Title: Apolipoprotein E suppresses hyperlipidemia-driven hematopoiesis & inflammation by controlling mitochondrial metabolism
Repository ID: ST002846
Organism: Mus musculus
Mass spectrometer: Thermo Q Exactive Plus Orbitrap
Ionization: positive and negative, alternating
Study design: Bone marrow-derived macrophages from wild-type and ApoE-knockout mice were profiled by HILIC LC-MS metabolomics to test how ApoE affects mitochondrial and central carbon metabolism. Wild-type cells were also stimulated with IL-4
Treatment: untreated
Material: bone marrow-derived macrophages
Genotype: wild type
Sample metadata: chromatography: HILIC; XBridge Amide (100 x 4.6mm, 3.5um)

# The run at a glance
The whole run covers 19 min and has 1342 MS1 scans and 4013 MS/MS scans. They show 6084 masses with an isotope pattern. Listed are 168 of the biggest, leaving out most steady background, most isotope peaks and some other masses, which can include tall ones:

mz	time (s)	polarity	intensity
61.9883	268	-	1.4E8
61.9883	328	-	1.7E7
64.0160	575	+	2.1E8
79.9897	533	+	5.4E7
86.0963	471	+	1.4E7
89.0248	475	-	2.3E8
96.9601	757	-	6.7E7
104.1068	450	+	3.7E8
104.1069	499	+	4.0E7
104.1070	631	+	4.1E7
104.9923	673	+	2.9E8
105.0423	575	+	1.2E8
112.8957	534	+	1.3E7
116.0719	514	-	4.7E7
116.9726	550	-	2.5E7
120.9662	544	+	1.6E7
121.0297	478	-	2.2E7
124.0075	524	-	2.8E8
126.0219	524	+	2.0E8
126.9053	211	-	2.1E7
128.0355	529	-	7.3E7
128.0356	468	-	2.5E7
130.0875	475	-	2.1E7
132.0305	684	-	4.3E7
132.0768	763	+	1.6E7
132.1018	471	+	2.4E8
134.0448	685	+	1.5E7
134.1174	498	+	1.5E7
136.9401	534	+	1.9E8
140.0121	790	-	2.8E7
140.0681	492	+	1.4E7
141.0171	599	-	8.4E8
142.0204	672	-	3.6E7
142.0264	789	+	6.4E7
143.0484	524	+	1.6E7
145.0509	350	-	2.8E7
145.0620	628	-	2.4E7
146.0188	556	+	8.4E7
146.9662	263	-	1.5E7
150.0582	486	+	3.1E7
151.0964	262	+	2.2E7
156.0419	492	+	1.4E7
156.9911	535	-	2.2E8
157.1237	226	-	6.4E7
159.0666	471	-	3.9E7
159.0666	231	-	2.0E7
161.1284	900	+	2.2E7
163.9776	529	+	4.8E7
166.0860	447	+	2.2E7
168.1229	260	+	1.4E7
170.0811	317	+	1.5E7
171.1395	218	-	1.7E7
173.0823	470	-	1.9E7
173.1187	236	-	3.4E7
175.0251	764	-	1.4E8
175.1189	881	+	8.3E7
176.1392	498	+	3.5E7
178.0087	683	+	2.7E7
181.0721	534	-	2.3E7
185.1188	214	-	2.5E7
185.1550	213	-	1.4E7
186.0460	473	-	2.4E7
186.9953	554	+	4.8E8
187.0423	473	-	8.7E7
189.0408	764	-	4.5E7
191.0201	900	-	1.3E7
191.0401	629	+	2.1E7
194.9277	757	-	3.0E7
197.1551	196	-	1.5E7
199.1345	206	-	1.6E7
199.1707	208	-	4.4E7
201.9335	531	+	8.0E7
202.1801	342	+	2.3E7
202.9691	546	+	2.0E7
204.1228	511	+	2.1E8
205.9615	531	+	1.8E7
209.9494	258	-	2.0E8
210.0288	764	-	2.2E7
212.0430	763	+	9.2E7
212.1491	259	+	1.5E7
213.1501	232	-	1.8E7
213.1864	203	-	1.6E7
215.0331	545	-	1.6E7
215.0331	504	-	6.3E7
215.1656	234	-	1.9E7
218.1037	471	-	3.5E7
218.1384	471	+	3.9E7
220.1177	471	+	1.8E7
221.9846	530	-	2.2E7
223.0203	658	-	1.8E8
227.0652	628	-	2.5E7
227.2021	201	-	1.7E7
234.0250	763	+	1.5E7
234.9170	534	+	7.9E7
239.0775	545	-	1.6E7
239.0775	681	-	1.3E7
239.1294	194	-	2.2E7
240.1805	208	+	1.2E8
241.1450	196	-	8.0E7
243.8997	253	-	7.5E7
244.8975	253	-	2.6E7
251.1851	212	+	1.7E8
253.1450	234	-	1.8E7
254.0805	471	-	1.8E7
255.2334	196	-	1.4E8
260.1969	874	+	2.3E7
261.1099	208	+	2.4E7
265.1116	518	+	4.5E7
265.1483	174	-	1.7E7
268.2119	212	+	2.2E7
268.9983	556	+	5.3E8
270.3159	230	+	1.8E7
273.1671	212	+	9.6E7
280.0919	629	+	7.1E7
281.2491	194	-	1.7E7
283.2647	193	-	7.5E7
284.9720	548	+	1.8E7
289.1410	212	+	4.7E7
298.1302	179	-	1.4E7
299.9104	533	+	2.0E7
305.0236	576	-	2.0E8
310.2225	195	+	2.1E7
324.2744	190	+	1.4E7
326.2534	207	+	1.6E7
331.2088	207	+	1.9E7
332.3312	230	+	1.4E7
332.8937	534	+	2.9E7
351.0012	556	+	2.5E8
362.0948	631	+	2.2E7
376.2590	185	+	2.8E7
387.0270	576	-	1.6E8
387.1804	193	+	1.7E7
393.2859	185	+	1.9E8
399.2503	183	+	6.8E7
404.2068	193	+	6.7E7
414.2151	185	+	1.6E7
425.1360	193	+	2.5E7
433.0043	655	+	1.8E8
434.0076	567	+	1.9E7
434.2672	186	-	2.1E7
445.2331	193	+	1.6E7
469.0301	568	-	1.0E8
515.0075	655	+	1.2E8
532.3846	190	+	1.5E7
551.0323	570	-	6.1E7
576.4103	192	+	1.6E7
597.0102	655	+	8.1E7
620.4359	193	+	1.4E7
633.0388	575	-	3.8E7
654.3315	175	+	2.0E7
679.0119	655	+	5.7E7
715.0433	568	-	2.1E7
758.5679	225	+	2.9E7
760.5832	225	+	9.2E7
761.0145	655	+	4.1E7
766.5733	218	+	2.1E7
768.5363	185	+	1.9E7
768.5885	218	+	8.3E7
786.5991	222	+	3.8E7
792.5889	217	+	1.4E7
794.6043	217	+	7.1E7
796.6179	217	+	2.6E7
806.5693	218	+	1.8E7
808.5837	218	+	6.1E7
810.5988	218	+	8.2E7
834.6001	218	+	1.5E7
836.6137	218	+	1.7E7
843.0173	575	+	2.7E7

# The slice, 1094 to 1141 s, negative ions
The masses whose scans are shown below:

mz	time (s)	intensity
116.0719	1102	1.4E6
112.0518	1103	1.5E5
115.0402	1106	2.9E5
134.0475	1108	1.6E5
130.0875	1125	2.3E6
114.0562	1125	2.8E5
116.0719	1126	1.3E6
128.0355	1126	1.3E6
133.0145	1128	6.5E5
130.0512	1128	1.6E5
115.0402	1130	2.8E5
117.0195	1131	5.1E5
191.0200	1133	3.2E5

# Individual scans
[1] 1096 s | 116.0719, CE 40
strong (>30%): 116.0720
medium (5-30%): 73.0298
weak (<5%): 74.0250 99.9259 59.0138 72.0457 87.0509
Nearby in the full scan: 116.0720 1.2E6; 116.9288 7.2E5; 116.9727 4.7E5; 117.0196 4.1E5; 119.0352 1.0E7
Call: Ion formula C5H10NO2-; adduct and structure open. Class: Carboxylic acids and derivatives.
Annotated peaks:
116.0720 = C5H10NO2- (precursor)
74.0250 = C2H4NO2- (C3H6 lost)
73.0298 = C3H5O2- (C2H5N lost)
72.0457 = C3H6NO- (C2H4O lost)
59.0138 = C2H3O2- (C3H7N lost)

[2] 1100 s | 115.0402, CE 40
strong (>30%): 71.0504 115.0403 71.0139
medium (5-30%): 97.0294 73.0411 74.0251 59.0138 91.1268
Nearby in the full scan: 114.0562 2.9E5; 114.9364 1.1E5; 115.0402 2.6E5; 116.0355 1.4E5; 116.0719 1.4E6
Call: Ion formula C5H7O3-; adduct and structure open.
Annotated peaks:
115.0403 = C5H7O3- (precursor)
97.0294 = C5H5O2- (H2O lost)
71.0504 = C4H7O- (CO2 lost)
71.0139 = C3H3O2- (C2H4O lost)
59.0138 = C2H3O2- (C3H4O lost)

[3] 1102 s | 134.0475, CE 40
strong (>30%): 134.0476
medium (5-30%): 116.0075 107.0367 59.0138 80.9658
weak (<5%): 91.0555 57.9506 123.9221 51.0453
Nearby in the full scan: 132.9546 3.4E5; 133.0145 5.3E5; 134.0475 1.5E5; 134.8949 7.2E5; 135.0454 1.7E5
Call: Ion formula C5H4N5-; adduct and structure open.

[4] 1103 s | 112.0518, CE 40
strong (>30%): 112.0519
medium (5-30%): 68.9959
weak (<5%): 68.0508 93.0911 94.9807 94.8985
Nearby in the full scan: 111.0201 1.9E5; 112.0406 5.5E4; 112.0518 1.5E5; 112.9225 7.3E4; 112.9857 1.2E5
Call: C4H6N3O-; most likely C4H7N3O as [M-H]-. No structure assigned.

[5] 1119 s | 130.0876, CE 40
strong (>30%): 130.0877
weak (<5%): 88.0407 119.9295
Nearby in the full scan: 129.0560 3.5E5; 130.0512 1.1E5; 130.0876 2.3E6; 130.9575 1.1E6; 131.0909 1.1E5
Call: Ion formula C6H12NO2-; adduct and structure open. This scan alone may not settle the call.
Annotated peaks:
130.0877 = C6H12NO2- (precursor)
88.0407 = C3H6NO2- (C3H6 lost)

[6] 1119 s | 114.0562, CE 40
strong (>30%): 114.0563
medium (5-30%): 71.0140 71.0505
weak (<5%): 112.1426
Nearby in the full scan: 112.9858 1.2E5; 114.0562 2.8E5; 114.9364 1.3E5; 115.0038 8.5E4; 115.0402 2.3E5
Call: C5H8NO2-; most likely C5H9NO2 as [M-H]-. No structure assigned.
Annotated peaks:
114.0563 = C5H8NO2- (precursor)
71.0505 = C4H7O- (HNCO lost)
71.0140 = C3H3O2- (C2H5N lost)

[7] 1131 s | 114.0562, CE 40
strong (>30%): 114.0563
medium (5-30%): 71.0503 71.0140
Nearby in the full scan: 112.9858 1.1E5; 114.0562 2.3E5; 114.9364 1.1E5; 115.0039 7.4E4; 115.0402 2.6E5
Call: C5H8NO2-; most likely C5H9NO2 as [M-H]-. No structure assigned.
Annotated peaks:
114.0563 = C5H8NO2- (precursor)
71.0503 = C4H7O- (HNCO lost)
71.0140 = C3H3O2- (C2H5N lost)

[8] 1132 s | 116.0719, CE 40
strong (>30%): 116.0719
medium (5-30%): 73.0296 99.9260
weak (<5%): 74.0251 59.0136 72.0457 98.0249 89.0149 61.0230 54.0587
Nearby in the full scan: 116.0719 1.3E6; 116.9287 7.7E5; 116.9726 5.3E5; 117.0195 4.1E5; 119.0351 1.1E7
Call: Ion formula C5H10NO2-; adduct and structure open. Class: Carboxylic acids and derivatives.
Annotated peaks:
116.0719 = C5H10NO2- (precursor)
74.0251 = C2H4NO2- (C3H6 lost)
73.0296 = C3H5O2- (C2H5N lost)
72.0457 = C3H6NO- (C2H4O lost)
59.0136 = C2H3O2- (C3H7N lost)

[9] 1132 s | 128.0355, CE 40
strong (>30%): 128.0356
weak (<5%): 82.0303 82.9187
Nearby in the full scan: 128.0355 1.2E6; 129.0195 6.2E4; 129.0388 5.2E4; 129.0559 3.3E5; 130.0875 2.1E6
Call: Ion formula C5H6NO3-; adduct and structure open. This scan alone may not settle the call.
Annotated peaks:
128.0356 = C5H6NO3- (precursor)
82.0303 = C4H4NO- (CH2O2 lost)

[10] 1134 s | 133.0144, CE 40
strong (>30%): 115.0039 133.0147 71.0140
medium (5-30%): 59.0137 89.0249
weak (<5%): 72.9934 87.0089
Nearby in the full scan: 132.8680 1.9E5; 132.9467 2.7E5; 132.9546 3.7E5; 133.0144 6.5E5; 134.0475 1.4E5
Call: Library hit: Malic acid; C4H6O5; [M-H]-; O=C(O)CC(O)C(=O)O.
Annotated peaks:
133.0147 = C4H5O5- (precursor)
115.0039 = C4H3O4- (H2O lost)
89.0249 = C3H5O3- (CO2 lost)
87.0089 = C3H3O3- (CH2O2 lost)
72.9934 = C2HO3- (C2H4O2 lost)
71.0140 = C3H3O2- (CH2O3 lost)
59.0137 = C2H3O2- acetate or sugar cross-ring ion

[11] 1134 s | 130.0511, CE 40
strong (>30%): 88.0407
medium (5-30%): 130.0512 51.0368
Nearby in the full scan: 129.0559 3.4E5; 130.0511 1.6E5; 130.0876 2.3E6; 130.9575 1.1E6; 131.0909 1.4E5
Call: Ion formula C5H8NO3-; adduct and structure open. Class: Carboxylic acids and derivatives.
Annotated peaks:
130.0512 = C5H8NO3- (precursor)
88.0407 = C3H6NO2- (C2H2O lost)

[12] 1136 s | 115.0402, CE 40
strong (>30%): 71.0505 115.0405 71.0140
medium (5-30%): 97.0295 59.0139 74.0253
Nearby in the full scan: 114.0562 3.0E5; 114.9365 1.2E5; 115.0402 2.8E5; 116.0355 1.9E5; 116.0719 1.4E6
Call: Ion formula C5H7O3-; adduct and structure open.
Annotated peaks:
115.0405 = C5H7O3- (precursor)
97.0295 = C5H5O2- (H2O lost)
71.0505 = C4H7O- (CO2 lost)
71.0140 = C3H3O2- (C2H4O lost)
59.0139 = C2H3O2- (C3H4O lost)

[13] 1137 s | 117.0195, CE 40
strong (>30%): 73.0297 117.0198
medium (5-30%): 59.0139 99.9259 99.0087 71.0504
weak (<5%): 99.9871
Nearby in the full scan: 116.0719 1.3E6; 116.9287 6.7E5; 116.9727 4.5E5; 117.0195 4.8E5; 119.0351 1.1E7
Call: Ion formula C4H5O4-; adduct and structure open.
Annotated peaks:
117.0198 = C4H5O4- (precursor)
99.0087 = C4H3O3- (H2O lost)
73.0297 = C3H5O2- (CO2 lost)
59.0139 = C2H3O2- (C2H2O2 lost)

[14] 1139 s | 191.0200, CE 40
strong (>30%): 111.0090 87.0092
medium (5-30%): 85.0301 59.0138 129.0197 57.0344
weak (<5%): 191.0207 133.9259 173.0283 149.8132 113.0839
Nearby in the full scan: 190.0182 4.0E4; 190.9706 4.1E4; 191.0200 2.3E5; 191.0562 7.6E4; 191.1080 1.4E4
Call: [M-H]-, C6H8O7, O=C(O)CC(O)(CC(=O)O)C(=O)O, Citric acid [level 2]. Belongs to Organic acids and derivatives / Carboxylic acids and derivatives.
Annotated peaks:
191.0207 = C6H7O7- (precursor)
129.0197 = C5H5O4- (CH2O3 lost)
111.0090 = C5H3O3- (CH4O4 lost)
87.0092 = C3H3O3-
85.0301 = C4H5O2-
59.0138 = C2H3O2- acetate or sugar cross-ring ion
57.0344 = C3H5O-

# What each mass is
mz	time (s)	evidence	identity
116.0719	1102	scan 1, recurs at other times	C5H10NO2- (perhaps background, or a peak's tail)
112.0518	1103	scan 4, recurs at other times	probably C4H7N3O [M-H]- (perhaps background, or a peak's tail)
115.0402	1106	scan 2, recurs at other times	C5H7O3- (perhaps background, or a peak's tail)
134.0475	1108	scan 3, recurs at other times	probably C5H4N5- (perhaps background, or a peak's tail)
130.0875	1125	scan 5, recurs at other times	probably C6H12NO2- (perhaps background, or a peak's tail)
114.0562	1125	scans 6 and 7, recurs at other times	probably C5H9NO2 [M-H]- (perhaps background, or a peak's tail)
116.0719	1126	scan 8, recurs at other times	C5H10NO2- (perhaps background, or a peak's tail)
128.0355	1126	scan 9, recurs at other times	probably C5H6NO3- (perhaps background, or a peak's tail)
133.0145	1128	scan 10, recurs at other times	putatively Malic acid, C4H6O5 [M-H]- (perhaps background, or a peak's tail)
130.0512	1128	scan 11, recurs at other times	C5H8NO3- (perhaps background, or a peak's tail)
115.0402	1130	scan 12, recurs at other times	C5H7O3- (perhaps background, or a peak's tail)
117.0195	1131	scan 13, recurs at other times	C4H5O4- (perhaps background, or a peak's tail)
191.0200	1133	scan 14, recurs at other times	putatively Citric acid, C6H8O7 [M-H]- (perhaps background, or a peak's tail)